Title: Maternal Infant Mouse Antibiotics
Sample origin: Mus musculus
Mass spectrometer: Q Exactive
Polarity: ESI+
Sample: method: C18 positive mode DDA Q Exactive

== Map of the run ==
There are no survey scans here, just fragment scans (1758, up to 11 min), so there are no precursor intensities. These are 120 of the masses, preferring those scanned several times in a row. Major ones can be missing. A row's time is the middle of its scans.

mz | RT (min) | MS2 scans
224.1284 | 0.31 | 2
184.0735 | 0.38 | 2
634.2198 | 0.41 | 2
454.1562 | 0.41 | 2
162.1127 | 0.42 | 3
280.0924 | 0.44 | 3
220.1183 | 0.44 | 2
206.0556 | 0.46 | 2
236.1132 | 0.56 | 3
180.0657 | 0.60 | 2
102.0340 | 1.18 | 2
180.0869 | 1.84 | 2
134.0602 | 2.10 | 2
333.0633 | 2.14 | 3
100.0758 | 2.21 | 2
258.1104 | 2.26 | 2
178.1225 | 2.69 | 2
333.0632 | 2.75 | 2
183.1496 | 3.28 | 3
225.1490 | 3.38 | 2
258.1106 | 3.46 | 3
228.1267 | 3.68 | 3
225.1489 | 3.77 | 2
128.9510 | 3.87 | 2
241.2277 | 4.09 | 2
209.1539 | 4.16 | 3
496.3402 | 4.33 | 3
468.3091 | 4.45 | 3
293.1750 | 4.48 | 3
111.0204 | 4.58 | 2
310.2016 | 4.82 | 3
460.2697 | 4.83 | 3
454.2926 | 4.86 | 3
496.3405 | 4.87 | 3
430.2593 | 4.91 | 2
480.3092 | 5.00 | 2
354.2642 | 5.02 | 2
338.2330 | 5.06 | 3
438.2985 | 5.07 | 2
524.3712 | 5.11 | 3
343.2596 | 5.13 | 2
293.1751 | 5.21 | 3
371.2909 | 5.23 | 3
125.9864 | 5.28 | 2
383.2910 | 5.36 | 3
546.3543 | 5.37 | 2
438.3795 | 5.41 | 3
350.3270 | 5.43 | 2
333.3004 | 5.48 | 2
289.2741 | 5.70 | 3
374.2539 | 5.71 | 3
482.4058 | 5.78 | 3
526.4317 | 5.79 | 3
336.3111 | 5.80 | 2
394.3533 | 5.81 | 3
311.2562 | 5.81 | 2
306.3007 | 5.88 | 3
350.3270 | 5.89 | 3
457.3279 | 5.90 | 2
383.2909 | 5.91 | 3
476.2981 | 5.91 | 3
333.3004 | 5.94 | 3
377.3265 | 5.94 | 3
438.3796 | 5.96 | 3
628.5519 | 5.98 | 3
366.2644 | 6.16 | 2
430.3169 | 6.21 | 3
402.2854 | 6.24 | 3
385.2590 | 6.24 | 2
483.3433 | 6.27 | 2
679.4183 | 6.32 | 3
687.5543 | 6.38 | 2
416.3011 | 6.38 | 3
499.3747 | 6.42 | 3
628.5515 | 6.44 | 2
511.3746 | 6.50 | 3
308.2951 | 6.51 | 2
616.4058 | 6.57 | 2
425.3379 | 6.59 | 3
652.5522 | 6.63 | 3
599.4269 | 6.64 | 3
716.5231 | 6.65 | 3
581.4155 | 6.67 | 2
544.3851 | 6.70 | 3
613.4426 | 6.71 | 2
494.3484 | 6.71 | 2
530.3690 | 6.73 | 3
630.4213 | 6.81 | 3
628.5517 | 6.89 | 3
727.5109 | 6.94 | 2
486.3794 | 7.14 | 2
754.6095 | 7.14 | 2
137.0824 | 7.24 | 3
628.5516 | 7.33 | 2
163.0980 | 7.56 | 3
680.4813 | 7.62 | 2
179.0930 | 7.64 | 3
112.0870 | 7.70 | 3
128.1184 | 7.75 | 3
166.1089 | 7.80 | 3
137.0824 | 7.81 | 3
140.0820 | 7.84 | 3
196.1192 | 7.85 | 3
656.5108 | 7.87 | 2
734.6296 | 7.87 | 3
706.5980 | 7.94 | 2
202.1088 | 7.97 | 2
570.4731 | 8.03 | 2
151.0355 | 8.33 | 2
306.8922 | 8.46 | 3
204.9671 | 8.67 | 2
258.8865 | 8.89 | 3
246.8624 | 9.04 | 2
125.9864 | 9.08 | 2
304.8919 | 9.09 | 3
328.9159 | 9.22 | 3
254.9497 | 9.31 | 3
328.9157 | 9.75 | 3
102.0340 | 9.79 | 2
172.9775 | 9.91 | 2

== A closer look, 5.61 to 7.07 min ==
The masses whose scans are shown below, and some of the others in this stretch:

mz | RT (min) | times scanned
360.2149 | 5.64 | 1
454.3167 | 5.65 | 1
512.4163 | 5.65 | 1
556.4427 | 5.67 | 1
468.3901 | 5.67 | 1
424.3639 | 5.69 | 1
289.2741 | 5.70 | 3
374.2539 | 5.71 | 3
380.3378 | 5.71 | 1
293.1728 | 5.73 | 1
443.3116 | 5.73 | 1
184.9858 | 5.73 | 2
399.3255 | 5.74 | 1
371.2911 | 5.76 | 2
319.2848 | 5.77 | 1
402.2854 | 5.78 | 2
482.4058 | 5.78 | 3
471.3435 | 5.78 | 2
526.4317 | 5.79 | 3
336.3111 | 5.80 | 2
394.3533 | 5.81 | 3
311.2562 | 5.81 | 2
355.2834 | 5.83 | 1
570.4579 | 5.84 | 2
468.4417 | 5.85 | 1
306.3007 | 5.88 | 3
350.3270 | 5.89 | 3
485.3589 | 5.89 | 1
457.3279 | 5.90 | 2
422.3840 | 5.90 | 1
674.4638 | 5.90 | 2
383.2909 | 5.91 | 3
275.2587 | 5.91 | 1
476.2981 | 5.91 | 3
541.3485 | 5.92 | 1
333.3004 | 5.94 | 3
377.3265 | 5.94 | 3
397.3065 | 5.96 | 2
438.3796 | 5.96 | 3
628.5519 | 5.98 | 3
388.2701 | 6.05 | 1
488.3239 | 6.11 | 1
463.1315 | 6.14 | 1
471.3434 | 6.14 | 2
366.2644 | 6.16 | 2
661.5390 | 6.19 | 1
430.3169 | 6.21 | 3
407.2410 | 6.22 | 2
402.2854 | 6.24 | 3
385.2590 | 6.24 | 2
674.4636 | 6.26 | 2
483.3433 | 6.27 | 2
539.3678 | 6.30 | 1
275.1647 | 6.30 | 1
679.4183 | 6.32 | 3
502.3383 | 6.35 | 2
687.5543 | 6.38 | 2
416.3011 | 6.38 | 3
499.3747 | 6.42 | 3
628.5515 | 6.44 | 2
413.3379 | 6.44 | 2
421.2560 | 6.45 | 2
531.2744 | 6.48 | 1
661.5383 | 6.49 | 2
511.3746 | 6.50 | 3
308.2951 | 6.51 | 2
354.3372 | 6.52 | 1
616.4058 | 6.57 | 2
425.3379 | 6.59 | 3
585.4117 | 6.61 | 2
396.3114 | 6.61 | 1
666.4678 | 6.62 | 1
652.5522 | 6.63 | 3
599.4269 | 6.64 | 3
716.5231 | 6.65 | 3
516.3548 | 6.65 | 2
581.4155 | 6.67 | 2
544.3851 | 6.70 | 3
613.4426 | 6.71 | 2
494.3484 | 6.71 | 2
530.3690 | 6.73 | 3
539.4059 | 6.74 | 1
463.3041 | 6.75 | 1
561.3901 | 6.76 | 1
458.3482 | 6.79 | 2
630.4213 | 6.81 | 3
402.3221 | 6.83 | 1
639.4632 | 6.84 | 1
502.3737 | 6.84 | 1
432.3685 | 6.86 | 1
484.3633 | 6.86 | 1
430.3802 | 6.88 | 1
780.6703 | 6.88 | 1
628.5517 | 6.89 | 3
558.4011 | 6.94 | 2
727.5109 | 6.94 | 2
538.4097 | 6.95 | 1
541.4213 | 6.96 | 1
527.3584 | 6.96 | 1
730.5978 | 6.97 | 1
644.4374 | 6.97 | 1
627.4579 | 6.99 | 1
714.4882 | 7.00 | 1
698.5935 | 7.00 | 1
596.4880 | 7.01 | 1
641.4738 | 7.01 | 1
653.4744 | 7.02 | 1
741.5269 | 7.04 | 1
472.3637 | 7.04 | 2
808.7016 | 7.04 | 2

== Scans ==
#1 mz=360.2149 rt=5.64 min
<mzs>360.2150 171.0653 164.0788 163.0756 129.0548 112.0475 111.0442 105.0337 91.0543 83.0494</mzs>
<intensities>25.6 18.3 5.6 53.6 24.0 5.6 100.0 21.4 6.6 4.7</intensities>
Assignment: Likely formula C19H31NO4 ([M+Na]+, ion C19H31NNaO4+). This ion alone may not settle the call.
Assigned peaks:
- 83.0494 C5H7O+
- 91.0543 C7H7+
- 105.0337 C7H5O+
- 111.0442 C6H7O2+
- 129.0548 C6H9O3+
- 163.0756 C10H11O2+ loss of C9H20NNaO2
- 171.0653 C8H11O4+ loss of C11H20NNa
- 360.2150 C19H31NNaO4+ precursor

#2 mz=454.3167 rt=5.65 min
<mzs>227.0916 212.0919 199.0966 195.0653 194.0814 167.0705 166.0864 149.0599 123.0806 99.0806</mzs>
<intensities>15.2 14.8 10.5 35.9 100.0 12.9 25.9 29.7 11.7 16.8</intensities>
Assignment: Low-mass fragments fit 123.0806 C8H11O+, 99.0806 C6H11O+.

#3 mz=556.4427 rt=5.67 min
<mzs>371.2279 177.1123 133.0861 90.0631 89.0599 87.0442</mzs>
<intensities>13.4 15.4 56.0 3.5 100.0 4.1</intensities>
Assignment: Likely Octaethylene glycol monododecyl ether, CCCCCCCCCCCCOCCOCCOCCOCCOCCOCCOCCOCCO or a close isomer (C28H58O9, [M+NH4]+).
Assigned peaks:
- 87.0442 C4H7O2+
- 89.0599 C4H9O2+
- 133.0861 C6H13O3+
- 177.1123 C8H17O4+
- 371.2279 C16H35O9+ loss of C12H27N

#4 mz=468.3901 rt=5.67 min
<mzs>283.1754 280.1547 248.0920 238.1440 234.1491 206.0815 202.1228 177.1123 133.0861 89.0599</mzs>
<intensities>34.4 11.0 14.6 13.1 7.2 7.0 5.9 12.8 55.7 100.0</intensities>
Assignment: Likely formula C24H50O7 ([M+NH4]+, ion C24H54NO7+). Class: Organooxygen compounds.
Assigned peaks:
- 283.1754 C12H27O7+ loss of C12H27N
Structure candidates for C24H50O7 [M+NH4]+, most likely first:
- 19% Hexaethylene glycol monododecyl ether, CCCCCCCCCCCCOCCOCCOCCOCCOCCOCCO
- 6% CCCCCCCCCCC(C)OCCOCCOCCOCCOCCOCCO (in silico)
- 6% CCCCCCCC(CCCC)OCCOCCOCCOCCOCCOCCO
- 3% CCCCCCCCCC(CC)OCCOCCOCCOCCOCCOCCO (in silico)
- 66% other

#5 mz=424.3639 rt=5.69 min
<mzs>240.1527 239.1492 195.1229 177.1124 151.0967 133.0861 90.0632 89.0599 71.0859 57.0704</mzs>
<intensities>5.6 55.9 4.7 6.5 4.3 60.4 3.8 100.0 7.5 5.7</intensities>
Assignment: Likely Laureth-5, CCCCCCCCCCCCOCCOCCOCCOCCOCCO or a close isomer (C22H46O6, [M+NH4]+). Class: Organooxygen compounds.
Assigned peaks:
- 57.0704 C4H9+
- 71.0859 C5H11+
- 151.0967 C6H15O4+
- 195.1229 C8H19O5+
- 239.1492 C10H23O6+ loss of C12H27N
Structure candidates for C22H46O6 [M+NH4]+, most likely first:
- 49% Laureth-5, CCCCCCCCCCCCOCCOCCOCCOCCOCCO
- 17% CCCCCCCCCCC(C)OCCOCCOCCOCCOCCO
- 9% CCCCCCCCCC(CC)OCCOCCOCCOCCOCCO
- 4% CCCCCCCC(CCCC)OCCOCCOCCOCCOCCO
- 21% other

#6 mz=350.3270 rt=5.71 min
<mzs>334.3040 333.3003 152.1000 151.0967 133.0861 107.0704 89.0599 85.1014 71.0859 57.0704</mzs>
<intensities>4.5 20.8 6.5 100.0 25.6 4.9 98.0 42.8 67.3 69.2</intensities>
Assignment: Tentatively 2-[2-(2-tridecoxyethoxy)ethoxy]ethanol, CCCCCCCCCCCCCOCCOCCOCCO or a related isomer (C19H40O4, [M+NH4]+). Class: Organooxygen compounds.
Assigned peaks:
- 57.0704 C4H9+
- 71.0859 C5H11+
- 85.1014 C6H13+
- 107.0704 C4H11O3+
- 151.0967 C6H15O4+ loss of C13H29N
- 333.3003 C19H41O4+ loss of NH3

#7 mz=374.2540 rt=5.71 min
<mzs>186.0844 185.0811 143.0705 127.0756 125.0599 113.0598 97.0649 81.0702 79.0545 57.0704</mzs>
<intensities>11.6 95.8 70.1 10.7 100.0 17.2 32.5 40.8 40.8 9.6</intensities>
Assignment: Likely formula C19H32O6 ([M+NH4]+, ion C19H36NO6+).
Assigned peaks:
- 57.0704 C4H9+
- 79.0545 C6H7+
- 81.0702 C6H9+
- 97.0649 C6H9O+
- 113.0598 C6H9O2+
- 125.0599 C7H9O2+
- 127.0756 C7H11O2+
- 143.0705 C7H11O3+
- 185.0811 C9H13O4+ loss of C10H23NO2

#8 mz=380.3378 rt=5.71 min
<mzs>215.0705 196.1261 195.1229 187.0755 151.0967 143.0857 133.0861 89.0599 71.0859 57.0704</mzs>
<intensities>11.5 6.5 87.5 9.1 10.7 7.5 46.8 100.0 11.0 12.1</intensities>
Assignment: Tentatively 3,6,9,12-Tetraoxatetracosan-1-ol, CCCCCCCCCCCCOCCOCCOCCOCCO or a related isomer (C20H42O5, [M+NH4]+). Class: Organooxygen compounds.
Assigned peaks:
- 57.0704 C4H9+
- 71.0859 C5H11+
- 151.0967 C6H15O4+
- 195.1229 C8H19O5+ loss of C12H27N

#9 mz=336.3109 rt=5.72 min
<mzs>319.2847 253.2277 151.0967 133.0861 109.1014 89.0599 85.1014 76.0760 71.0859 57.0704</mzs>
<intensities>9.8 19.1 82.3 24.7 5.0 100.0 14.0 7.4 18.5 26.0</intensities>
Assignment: Likely Triethylene Glycol Monododecyl Ether, CCCCCCCCCCCCOCCOCCOCCO or a close isomer (C18H38O4, [M+NH4]+). Class: Organooxygen compounds.
Assigned peaks:
- 57.0704 C4H9+
- 71.0859 C5H11+
- 85.1014 C6H13+
- 109.1014 C8H13+
- 151.0967 C6H15O4+ loss of C12H27N
- 319.2847 C18H39O4+ loss of NH3

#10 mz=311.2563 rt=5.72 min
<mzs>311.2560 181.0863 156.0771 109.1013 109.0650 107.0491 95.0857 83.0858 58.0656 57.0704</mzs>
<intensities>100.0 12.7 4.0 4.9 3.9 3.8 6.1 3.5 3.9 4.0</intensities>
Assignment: Composition C17H36NaO3+; not identified further. This ion alone may not settle the call.

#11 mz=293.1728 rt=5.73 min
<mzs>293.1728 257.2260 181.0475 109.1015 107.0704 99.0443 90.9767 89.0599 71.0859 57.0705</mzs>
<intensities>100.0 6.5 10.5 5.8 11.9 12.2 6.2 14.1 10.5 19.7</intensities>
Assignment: Best ion formula, uncertain: C15H26NaO4+. The call may need more than this one scan.
Assigned peaks:
- 57.0705 C4H9+
- 71.0859 C5H11+
- 99.0443 C5H7O2+ loss of C10H19NaO2
- 107.0704 C4H11O3+ loss of C11H15NaO
- 109.1015 C8H13+ loss of C7H13NaO4
- 181.0475 C7H10NaO4+ loss of C8H16
- 293.1728 C15H26NaO4+ precursor

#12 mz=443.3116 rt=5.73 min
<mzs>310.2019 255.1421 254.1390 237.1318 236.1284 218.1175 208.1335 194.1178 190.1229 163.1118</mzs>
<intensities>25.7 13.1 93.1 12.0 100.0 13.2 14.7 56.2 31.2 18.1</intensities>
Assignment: Low-mass fragments fit 163.1118 C11H15O+. Ranked ion formulas (unconfirmed): C23H43N2O6+ 0.38.

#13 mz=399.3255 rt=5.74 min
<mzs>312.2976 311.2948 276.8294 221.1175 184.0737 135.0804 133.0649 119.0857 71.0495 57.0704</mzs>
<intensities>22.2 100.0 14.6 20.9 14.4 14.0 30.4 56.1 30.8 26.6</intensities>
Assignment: Low-mass fragments fit 135.0804 C9H11O+, 119.0857 C9H11+, 71.0495 C4H7O+, 57.0704 C4H9+. Ranked ion formulas (unconfirmed): C27H43O2+ 0.38.

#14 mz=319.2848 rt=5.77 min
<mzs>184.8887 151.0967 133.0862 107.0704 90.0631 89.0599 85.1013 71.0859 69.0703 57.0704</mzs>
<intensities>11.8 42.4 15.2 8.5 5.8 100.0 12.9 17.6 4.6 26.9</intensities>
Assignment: Appears at about the same time as scan 9, and together they fit one molecule, C18H38O4, as [M+NH4]+ there and [M+H]+ here. C18H38O4, seen as [M+H]+. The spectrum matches Triethylene Glycol Monododecyl Ether, CCCCCCCCCCCCOCCOCCOCCO (MSI level 2). The spectrum does not place double bonds or branches.
Assigned peaks:
- 57.0704 C4H9+
- 71.0859 C5H11+
- 85.1013 C6H13+
- 107.0704 C4H11O3+
- 151.0967 C6H15O4+ loss of C12H24

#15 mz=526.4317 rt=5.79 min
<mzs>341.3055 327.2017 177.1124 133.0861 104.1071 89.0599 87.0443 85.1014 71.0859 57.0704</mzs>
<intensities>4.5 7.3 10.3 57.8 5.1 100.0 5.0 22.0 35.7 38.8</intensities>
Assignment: Tentatively CCCCCCCCCCCCCOCCOCCOCCOCCOCCOCCOCCO or a related isomer (C27H56O8, [M+NH4]+). Class: Organooxygen compounds.
Assigned peaks:
- 57.0704 C4H9+
- 71.0859 C5H11+
- 85.1014 C6H13+
- 87.0443 C4H7O2+
- 327.2017 C14H31O8+ loss of C13H29N

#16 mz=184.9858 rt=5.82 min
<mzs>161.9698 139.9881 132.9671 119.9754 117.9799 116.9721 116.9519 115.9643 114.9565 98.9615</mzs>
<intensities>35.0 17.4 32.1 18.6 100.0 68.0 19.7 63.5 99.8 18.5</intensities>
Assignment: Reads as inorganic or metal-containing ion.

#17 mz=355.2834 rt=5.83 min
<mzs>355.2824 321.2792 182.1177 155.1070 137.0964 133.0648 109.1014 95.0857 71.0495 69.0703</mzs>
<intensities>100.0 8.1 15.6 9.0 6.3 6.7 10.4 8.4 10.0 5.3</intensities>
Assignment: Elutes with scan 6, and the two masses fit one molecule, C19H40O4, as [M+NH4]+ there and [M+Na]+ here. That would make the ion C19H40NaO4+.
Assigned peaks:
- 69.0703 C5H9+
- 71.0495 C4H7O+
- 95.0857 C7H11+
- 109.1014 C8H13+
- 137.0964 C9H13O+
- 155.1070 C9H15O2+
- 355.2824 C19H40NaO4+ precursor

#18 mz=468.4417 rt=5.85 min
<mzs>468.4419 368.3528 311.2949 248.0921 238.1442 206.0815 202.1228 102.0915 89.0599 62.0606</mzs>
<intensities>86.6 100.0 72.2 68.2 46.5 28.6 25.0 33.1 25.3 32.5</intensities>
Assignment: Best ion formula, uncertain: C29H58NO3+.
Assigned peaks:
- 62.0606 C2H8NO+
- 102.0915 C5H12NO+
- 311.2949 C20H39O2+ loss of C9H19NO
- 368.3528 C23H46NO2+ loss of C6H12O
- 468.4419 C29H58NO3+ precursor
Structure candidates for C29H57NO3 [M+H]+, most likely first:
- 21% CCCCCCCCCCCCCCCCCC(=O)OCCN1C(C)(C)CC(O)CC1(C)C
- 79% other

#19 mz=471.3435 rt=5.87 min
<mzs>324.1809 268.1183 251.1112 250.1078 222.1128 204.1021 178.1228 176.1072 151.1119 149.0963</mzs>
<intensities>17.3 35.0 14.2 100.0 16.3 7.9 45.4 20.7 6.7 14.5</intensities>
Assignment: Low-mass fragments fit 151.1119 C10H15O+, 149.0963 C10H13O+. Ranked ion formulas (unconfirmed): C25H47N2O6+ 0.22.

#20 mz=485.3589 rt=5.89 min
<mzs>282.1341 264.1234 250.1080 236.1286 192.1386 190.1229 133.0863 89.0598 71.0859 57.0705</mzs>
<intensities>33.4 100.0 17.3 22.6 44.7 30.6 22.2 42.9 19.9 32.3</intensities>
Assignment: Low-mass fragments fit 133.0863 C6H13O3+, 89.0598 C4H9O2+, 71.0859 C5H11+, 57.0705 C4H9+. Possible markers: 133.0863 (polyethylene glycol unit), 89.0598 (polyethylene glycol unit). Ranked ion formulas (unconfirmed): C26H49N2O6+ 0.38.

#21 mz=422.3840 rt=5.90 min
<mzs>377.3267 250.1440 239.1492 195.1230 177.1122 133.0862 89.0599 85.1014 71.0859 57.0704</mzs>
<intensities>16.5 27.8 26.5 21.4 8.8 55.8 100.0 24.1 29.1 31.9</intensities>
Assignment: Tentatively 2-[2-[2-(2-pentadecoxyethoxy)ethoxy]ethoxy]ethanol, CCCCCCCCCCCCCCCOCCOCCOCCOCCO or a related isomer (C23H48O5, [M+NH4]+). Class: Organooxygen compounds.
Assigned peaks:
- 57.0704 C4H9+
- 71.0859 C5H11+
- 85.1014 C6H13+
- 195.1230 C8H19O5+
- 377.3267 C21H45O5+ loss of C2H7N

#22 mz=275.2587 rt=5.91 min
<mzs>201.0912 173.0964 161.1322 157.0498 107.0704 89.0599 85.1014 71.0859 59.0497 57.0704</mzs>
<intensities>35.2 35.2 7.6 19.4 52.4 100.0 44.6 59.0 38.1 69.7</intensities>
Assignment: Likely 2-(2-dodecoxyethoxy)ethanol, CCCCCCCCCCCCOCCOCCO or a close isomer (C16H34O3, [M+H]+).
Assigned peaks:
- 57.0704 C4H9+
- 59.0497 C3H7O+
- 71.0859 C5H11+
- 85.1014 C6H13+ loss of C10H22O3
- 107.0704 C4H11O3+ loss of C12H24

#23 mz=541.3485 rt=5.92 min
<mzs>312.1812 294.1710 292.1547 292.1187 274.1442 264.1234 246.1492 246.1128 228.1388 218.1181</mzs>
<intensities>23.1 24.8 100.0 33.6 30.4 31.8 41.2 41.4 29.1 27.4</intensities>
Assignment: Likely formula C28H45NO8 ([M+NH4]+, ion C28H49N2O8+).
Assigned peaks:
- 218.1181 C13H16NO2+
- 228.1388 C15H18NO+
- 246.1128 C14H16NO3+
- 246.1492 C15H20NO2+
- 264.1234 C14H18NO4+
- 274.1442 C16H20NO3+
- 292.1187 C15H18NO5+
- 292.1547 C16H22NO4+
- 294.1710 C16H24NO4+
- 312.1812 C16H26NO5+

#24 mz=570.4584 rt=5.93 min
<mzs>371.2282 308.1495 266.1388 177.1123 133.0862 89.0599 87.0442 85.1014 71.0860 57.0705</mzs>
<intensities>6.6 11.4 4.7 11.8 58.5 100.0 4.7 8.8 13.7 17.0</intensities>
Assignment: Tentatively CCCCCCCCCCCCCOCCOCCOCCOCCOCCOCCOCCOCCO or a related isomer (C29H60O9, [M+NH4]+). Class: Organooxygen compounds.
Assigned peaks:
- 57.0705 C4H9+
- 71.0860 C5H11+
- 85.1014 C6H13+
- 87.0442 C4H7O2+
- 89.0599 C4H9O2+
- 133.0862 C6H13O3+
- 177.1123 C8H17O4+
- 371.2282 C16H35O9+ loss of C13H29N

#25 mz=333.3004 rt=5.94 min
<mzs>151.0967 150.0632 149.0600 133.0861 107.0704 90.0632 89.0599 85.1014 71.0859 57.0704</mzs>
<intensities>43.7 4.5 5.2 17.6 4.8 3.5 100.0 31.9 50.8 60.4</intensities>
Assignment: This mass peaks at the same time as that of scan 6, and the two masses fit one molecule, C19H40O4, as [M+NH4]+ there and [M+H]+ here. Tentatively 2-[2-(2-tridecoxyethoxy)ethoxy]ethanol, CCCCCCCCCCCCCOCCOCCOCCO or a related isomer (C19H40O4, [M+H]+). Class: Organooxygen compounds.
Assigned peaks:
- 57.0704 C4H9+
- 71.0859 C5H11+
- 85.1014 C6H13+
- 107.0704 C4H11O3+
- 151.0967 C6H15O4+ loss of C13H26

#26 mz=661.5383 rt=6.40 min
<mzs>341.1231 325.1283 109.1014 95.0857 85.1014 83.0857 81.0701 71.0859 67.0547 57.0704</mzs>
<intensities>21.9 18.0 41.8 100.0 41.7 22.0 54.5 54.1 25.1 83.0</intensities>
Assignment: Likely formula C39H74O6 ([M+Na]+, ion C39H74NaO6+). Class: Glycerolipids.
Assigned peaks:
- 57.0704 C4H9+
- 67.0547 C5H7+
- 71.0859 C5H11+
- 81.0701 C6H9+
- 83.0857 C6H11+
- 85.1014 C6H13+
- 95.0857 C7H11+
- 109.1014 C8H13+

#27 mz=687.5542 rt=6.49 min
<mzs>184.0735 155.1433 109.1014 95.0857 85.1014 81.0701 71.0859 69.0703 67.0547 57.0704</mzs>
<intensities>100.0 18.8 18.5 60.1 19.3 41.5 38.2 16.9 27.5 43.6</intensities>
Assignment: Low-mass fragments fit 155.1433 C10H19O+, 109.1014 C8H13+, 95.0857 C7H11+, 85.1014 C6H13+, 81.0701 C6H9+, 71.0859 C5H11+, 69.0703 C5H9+, 67.0547 C5H7+, 57.0704 C4H9+.

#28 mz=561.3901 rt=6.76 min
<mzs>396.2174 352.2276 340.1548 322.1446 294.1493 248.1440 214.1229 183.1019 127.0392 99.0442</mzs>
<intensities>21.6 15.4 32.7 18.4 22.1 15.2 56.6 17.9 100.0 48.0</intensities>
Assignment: Low-mass fragments fit 127.0392 C6H7O3+, 99.0442 C5H7O2+. Ranked ion formulas (unconfirmed): C32H53N2O6+ 0.23.

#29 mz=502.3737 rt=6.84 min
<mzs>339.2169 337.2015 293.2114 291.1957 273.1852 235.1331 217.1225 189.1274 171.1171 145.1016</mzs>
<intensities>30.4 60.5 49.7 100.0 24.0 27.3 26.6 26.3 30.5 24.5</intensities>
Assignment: Best ion formula, uncertain: C27H52NO7+. This ion alone may not settle the call.
Assigned peaks:
- 145.1016 C11H13+
- 171.1171 C13H15+
- 189.1274 C13H17O+
- 217.1225 C14H17O2+
- 235.1331 C14H19O3+
- 273.1852 C18H25O2+

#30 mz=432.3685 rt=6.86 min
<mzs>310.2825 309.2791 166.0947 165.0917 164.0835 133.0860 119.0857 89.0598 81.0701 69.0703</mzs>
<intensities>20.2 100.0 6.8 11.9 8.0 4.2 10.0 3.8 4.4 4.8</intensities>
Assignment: Likely formula C24H46O5 ([M+NH4]+, ion C24H50NO5+). Much of the strong signal is not assigned to this ion.

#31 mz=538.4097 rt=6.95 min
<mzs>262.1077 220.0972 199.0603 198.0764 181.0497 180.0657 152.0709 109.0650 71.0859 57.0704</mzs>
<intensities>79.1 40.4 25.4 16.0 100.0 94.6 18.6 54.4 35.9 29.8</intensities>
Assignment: Best ion formula, uncertain: C31H56NO6+.
Assigned peaks:
- 57.0704 C4H9+
- 71.0859 C5H11+
- 109.0650 C7H9O+
- 152.0709 C8H10NO2+
- 180.0657 C9H10NO3+
- 181.0497 C9H9O4+
- 198.0764 C9H12NO4+
- 199.0603 C9H11O5+
- 220.0972 C12H14NO3+
- 262.1077 C14H16NO4+

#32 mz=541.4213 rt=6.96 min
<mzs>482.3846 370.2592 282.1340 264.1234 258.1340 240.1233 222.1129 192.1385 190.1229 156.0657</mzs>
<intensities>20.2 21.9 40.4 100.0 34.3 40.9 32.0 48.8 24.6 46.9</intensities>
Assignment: Ranked ion formulas (unconfirmed): C30H57N2O6+ 0.77. Under C30H57N2O6+: peaks explained: 482.3846 C28H52NO5+, 370.2592 C20H36NO5+, 282.1340 C14H20NO5+, 264.1234 C14H18NO4+, 258.1340 C12H20NO5+, 240.1233 C12H18NO4+, 222.1129 C12H16NO3+, 192.1385 C12H18NO+, 190.1229 C12H16NO+, 156.0657 C7H10NO3+.

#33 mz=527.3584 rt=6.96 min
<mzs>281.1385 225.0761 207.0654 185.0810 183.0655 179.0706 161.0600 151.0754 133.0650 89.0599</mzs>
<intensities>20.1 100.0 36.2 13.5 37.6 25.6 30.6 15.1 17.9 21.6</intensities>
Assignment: Low-mass fragments fit 89.0599 C4H9O2+. Possible markers: 89.0599 (polyethylene glycol unit).

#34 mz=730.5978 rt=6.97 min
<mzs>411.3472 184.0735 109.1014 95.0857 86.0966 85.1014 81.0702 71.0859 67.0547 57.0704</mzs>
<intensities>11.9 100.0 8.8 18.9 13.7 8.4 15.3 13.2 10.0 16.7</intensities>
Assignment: Low-mass fragments fit 109.1014 C8H13+, 95.0857 C7H11+, 86.0966 C5H12N+, 85.1014 C6H13+, 81.0702 C6H9+, 71.0859 C5H11+, 67.0547 C5H7+, 57.0704 C4H9+.

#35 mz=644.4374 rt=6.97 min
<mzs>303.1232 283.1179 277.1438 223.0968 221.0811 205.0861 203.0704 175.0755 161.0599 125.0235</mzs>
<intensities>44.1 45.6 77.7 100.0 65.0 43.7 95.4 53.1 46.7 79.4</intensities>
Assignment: Low-mass fragments fit 125.0235 C6H5O3+.

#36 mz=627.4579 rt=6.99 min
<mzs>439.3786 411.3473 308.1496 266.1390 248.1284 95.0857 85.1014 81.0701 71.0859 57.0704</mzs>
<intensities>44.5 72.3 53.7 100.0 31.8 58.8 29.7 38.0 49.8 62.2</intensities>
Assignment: Likely formula C34H59NO8 ([M+NH4]+, ion C34H63N2O8+).
Assigned peaks:
- 57.0704 C4H9+
- 71.0859 C5H11+
- 81.0701 C6H9+
- 85.1014 C6H13+
- 95.0857 C7H11+
- 248.1284 C14H18NO3+
- 266.1390 C14H20NO4+
- 308.1496 C16H22NO5+
- 411.3473 C25H47O4+
- 439.3786 C27H51O4+ loss of C7H12N2O4

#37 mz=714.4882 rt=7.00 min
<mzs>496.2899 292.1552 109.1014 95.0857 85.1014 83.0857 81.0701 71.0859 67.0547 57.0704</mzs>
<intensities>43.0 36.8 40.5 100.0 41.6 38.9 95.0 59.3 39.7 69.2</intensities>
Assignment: Low-mass fragments fit 109.1014 C8H13+, 95.0857 C7H11+, 85.1014 C6H13+, 83.0857 C6H11+, 81.0701 C6H9+, 71.0859 C5H11+, 67.0547 C5H7+, 57.0704 C4H9+.

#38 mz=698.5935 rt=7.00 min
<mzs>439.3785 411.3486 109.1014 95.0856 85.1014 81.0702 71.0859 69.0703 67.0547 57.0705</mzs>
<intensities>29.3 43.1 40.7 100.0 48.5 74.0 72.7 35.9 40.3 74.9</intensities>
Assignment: Best ion formula, uncertain: C41H80NO7+.
Assigned peaks:
- 57.0705 C4H9+
- 67.0547 C5H7+
- 69.0703 C5H9+
- 71.0859 C5H11+
- 81.0702 C6H9+
- 85.1014 C6H13+
- 95.0856 C7H11+
- 109.1014 C8H13+
- 411.3486 C25H47O4+
- 439.3785 C27H51O4+

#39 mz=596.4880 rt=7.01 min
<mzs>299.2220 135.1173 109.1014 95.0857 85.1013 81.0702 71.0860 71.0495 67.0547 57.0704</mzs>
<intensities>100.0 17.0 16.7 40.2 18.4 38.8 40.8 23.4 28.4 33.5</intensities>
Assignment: Best ion formula, uncertain: C35H66NO6+.
Assigned peaks:
- 57.0704 C4H9+
- 67.0547 C5H7+
- 71.0495 C4H7O+
- 71.0860 C5H11+
- 81.0702 C6H9+
- 85.1013 C6H13+
- 95.0857 C7H11+
- 109.1014 C8H13+
- 135.1173 C10H15+
- 299.2220 C17H31O4+

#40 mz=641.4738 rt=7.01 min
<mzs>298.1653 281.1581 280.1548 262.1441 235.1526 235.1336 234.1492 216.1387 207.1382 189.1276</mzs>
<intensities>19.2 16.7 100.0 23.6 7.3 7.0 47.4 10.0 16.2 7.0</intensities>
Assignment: Best ion formula, uncertain: C35H65N2O8+.
Assigned peaks:
- 189.1276 C13H17O+
- 207.1382 C13H19O2+
- 216.1387 C14H18NO+
- 234.1492 C14H20NO2+
- 235.1336 C14H19O3+
- 262.1441 C15H20NO3+
- 280.1548 C15H22NO4+
- 298.1653 C15H24NO5+

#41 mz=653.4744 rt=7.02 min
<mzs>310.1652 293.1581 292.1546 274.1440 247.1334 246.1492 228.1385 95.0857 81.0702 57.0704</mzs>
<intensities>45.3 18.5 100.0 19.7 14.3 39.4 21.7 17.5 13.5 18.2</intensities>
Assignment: Best ion formula, uncertain: C36H65N2O8+.
Assigned peaks:
- 57.0704 C4H9+
- 81.0702 C6H9+
- 95.0857 C7H11+
- 228.1385 C15H18NO+
- 246.1492 C15H20NO2+
- 247.1334 C15H19O3+
- 274.1440 C16H20NO3+
- 292.1546 C16H22NO4+
- 310.1652 C16H24NO5+

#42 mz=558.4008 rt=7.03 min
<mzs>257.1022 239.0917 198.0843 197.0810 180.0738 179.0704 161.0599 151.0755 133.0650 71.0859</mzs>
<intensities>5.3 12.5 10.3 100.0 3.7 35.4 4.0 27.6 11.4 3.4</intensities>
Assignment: Likely formula C30H52O8 ([M+NH4]+, ion C30H56NO8+).
Assigned peaks:
- 133.0650 C9H9O+
- 151.0755 C9H11O2+
- 179.0704 C10H11O3+
- 197.0810 C10H13O4+
- 239.0917 C12H15O5+
- 257.1022 C12H17O6+

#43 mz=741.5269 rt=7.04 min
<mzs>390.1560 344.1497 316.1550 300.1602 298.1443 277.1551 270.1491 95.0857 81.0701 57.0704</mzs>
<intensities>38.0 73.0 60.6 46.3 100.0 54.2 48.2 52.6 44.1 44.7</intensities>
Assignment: Low-mass fragments fit 95.0857 C7H11+, 81.0701 C6H9+, 57.0704 C4H9+. Ranked ion formulas (unconfirmed): C40H73N2O10+ 0.26.

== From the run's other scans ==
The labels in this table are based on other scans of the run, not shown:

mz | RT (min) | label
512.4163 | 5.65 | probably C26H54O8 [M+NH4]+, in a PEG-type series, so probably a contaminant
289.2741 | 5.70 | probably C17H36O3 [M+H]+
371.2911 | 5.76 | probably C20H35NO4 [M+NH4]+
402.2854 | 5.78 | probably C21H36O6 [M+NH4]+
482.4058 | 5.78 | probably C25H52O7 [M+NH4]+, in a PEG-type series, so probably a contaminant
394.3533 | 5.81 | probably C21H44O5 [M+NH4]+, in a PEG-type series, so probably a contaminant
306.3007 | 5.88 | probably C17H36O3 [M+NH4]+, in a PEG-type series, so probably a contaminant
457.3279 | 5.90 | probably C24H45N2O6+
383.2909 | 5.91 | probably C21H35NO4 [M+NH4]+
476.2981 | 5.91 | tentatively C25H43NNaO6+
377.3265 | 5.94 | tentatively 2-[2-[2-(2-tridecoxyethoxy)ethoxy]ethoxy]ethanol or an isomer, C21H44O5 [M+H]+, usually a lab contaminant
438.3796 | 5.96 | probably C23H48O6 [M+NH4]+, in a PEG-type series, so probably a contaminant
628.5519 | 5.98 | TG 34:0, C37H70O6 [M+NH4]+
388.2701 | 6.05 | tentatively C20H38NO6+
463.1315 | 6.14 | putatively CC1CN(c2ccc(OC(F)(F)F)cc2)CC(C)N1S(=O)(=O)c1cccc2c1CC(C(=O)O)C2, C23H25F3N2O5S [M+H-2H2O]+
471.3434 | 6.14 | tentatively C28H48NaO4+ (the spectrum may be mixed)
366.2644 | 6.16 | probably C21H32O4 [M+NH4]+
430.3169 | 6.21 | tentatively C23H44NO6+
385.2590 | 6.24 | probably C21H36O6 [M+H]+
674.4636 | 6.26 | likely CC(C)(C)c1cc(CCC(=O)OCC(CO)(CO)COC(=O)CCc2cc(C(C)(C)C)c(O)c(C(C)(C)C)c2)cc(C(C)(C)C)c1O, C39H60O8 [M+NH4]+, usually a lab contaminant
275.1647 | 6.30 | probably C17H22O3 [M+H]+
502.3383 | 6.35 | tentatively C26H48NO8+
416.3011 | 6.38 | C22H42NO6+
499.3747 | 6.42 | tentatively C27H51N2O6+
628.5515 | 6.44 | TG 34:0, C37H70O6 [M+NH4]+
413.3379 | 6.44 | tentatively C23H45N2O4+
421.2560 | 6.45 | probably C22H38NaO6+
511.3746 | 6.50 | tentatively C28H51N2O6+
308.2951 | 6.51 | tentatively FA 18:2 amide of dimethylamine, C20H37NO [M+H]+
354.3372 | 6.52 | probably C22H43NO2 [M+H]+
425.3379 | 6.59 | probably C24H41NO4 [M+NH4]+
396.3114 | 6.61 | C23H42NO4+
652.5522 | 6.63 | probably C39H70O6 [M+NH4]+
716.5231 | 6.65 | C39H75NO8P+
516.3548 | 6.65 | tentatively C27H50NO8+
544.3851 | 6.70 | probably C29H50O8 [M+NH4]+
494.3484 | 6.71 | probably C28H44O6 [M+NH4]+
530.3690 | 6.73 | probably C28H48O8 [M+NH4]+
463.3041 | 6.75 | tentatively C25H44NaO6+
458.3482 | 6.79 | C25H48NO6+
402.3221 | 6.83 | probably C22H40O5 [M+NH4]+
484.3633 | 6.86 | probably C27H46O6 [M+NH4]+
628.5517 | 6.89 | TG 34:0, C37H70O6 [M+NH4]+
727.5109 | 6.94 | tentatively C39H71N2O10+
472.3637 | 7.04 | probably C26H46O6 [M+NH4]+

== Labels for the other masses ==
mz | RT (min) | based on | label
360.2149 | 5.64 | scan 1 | probably C19H31NO4 [M+Na]+
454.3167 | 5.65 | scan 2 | unassigned
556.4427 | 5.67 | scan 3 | likely Octaethylene glycol monododecyl ether or an isomer, C28H58O9 [M+NH4]+, usually a lab contaminant
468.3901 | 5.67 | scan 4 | probably C24H50O7 [M+NH4]+, in a PEG-type series, so probably a contaminant
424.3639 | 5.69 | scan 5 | likely Laureth-5 or an isomer, C22H46O6 [M+NH4]+, usually a lab contaminant
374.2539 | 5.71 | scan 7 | probably C19H32O6 [M+NH4]+
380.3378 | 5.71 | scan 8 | tentatively 3,6,9,12-Tetraoxatetracosan-1-ol or an isomer, C20H42O5 [M+NH4]+, usually a lab contaminant
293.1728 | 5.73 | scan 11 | tentatively C15H26NaO4+
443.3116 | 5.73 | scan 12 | unassigned
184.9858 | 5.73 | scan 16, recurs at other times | probably an inorganic or metal-containing ion (perhaps background, or a peak's tail)
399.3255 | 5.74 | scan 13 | unassigned
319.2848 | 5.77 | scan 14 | putatively Triethylene Glycol Monododecyl Ether or an isomer, C18H38O4 [M+H]+, usually a lab contaminant
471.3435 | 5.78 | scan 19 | unassigned
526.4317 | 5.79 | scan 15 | tentatively CCCCCCCCCCCCCOCCOCCOCCOCCOCCOCCOCCO or an isomer, C27H56O8 [M+NH4]+, usually a lab contaminant
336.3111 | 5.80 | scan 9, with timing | probably [M+NH4]+ of the molecule that gives 319.2848 (putatively Triethylene Glycol Monododecyl Ether or an isomer), usually a lab contaminant
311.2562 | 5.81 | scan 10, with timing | probably [M+Na]+ of the molecule that gives 306.3007 (C17H36O3), in a PEG-type series, so probably a contaminant
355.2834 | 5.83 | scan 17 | tentatively C19H40NaO4+
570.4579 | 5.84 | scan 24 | tentatively CCCCCCCCCCCCCOCCOCCOCCOCCOCCOCCOCCOCCO or an isomer, C29H60O9 [M+NH4]+, usually a lab contaminant
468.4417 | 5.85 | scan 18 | tentatively C29H58NO3+
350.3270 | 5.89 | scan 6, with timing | probably [M+NH4]+ of the molecule that gives 333.3004 (tentatively 2-[2-(2-tridecoxyethoxy)ethoxy]ethanol or an isomer), usually a lab contaminant
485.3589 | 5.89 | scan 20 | unassigned
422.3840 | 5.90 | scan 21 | tentatively 2-[2-[2-(2-pentadecoxyethoxy)ethoxy]ethoxy]ethanol or an isomer, C23H48O5 [M+NH4]+, usually a lab contaminant
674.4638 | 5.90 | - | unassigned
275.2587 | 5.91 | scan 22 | likely 2-(2-dodecoxyethoxy)ethanol or an isomer, C16H34O3 [M+H]+, usually a lab contaminant
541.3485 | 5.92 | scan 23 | probably C28H45NO8 [M+NH4]+
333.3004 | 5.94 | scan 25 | tentatively 2-[2-(2-tridecoxyethoxy)ethoxy]ethanol or an isomer, C19H40O4 [M+H]+, usually a lab contaminant
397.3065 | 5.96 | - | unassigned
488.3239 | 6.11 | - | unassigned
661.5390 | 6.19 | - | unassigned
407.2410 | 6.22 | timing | probably [M+Na]+ of the molecule that gives 385.2590 (C21H36O6)
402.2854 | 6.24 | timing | probably [M+NH4]+ of the molecule that gives 385.2590 (C21H36O6)
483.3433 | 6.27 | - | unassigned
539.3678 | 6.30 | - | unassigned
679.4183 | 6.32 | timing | probably [M+Na]+ of the molecule that gives 674.4636 (C39H60O8), usually a lab contaminant
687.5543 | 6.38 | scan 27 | unassigned
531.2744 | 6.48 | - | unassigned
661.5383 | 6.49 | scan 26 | probably C39H74O6 [M+Na]+
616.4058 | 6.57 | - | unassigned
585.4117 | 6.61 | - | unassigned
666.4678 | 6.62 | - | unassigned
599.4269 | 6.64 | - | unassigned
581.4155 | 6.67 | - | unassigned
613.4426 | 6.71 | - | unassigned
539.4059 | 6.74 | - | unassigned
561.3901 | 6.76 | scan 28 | unassigned
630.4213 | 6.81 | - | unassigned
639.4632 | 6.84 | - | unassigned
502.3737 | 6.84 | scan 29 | tentatively C27H52NO7+
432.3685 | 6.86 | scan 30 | probably C24H46O5 [M+NH4]+ (the spectrum may be mixed)
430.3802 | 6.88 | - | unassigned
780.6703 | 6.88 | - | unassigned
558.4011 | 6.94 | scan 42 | probably C30H52O8 [M+NH4]+
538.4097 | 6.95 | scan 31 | tentatively C31H56NO6+
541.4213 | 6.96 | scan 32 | unassigned
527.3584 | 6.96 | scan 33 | unassigned
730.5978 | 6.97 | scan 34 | unassigned
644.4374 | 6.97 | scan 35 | unassigned
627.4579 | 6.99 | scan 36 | probably C34H59NO8 [M+NH4]+
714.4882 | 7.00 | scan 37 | unassigned
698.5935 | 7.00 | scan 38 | tentatively C41H80NO7+
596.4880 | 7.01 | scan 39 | tentatively C35H66NO6+
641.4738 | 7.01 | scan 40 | tentatively C35H65N2O8+
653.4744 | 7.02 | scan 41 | tentatively C36H65N2O8+
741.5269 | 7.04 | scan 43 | unassigned
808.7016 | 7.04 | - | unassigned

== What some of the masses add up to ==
- At 5.77 min, 2 masses probably come from one molecule, putatively Triethylene Glycol Monododecyl Ether or an isomer (C18H38O4), usually a lab contaminant: 319.2848 [M+H]+ and 336.3111 [M+NH4]+.
- At 5.88 min, 2 masses probably come from one molecule, C17H36O3, in a PEG-type series, so probably a contaminant: 306.3007 [M+NH4]+ and 311.2562 [M+Na]+.
- At 5.94 min, 2 masses probably come from one molecule, tentatively 2-[2-(2-tridecoxyethoxy)ethoxy]ethanol or an isomer (C19H40O4), usually a lab contaminant: 333.3004 [M+H]+ and 350.3270 [M+NH4]+.
- At 6.24 min, 3 masses probably come from one molecule, C21H36O6: 385.2590 [M+H]+, 407.2410 [M+Na]+ and 402.2854 [M+NH4]+.
- At 6.26 min, 2 masses probably come from one molecule, likely CC(C)(C)c1cc(CCC(=O)OCC(CO)(CO)COC(=O)CCc2cc(C(C)(C)C)c(O)c(C(C)(C)C)c2)cc(C(C)(C)C)c1O (C39H60O8), usually a lab contaminant: 674.4636 [M+NH4]+ and 679.4183 [M+Na]+.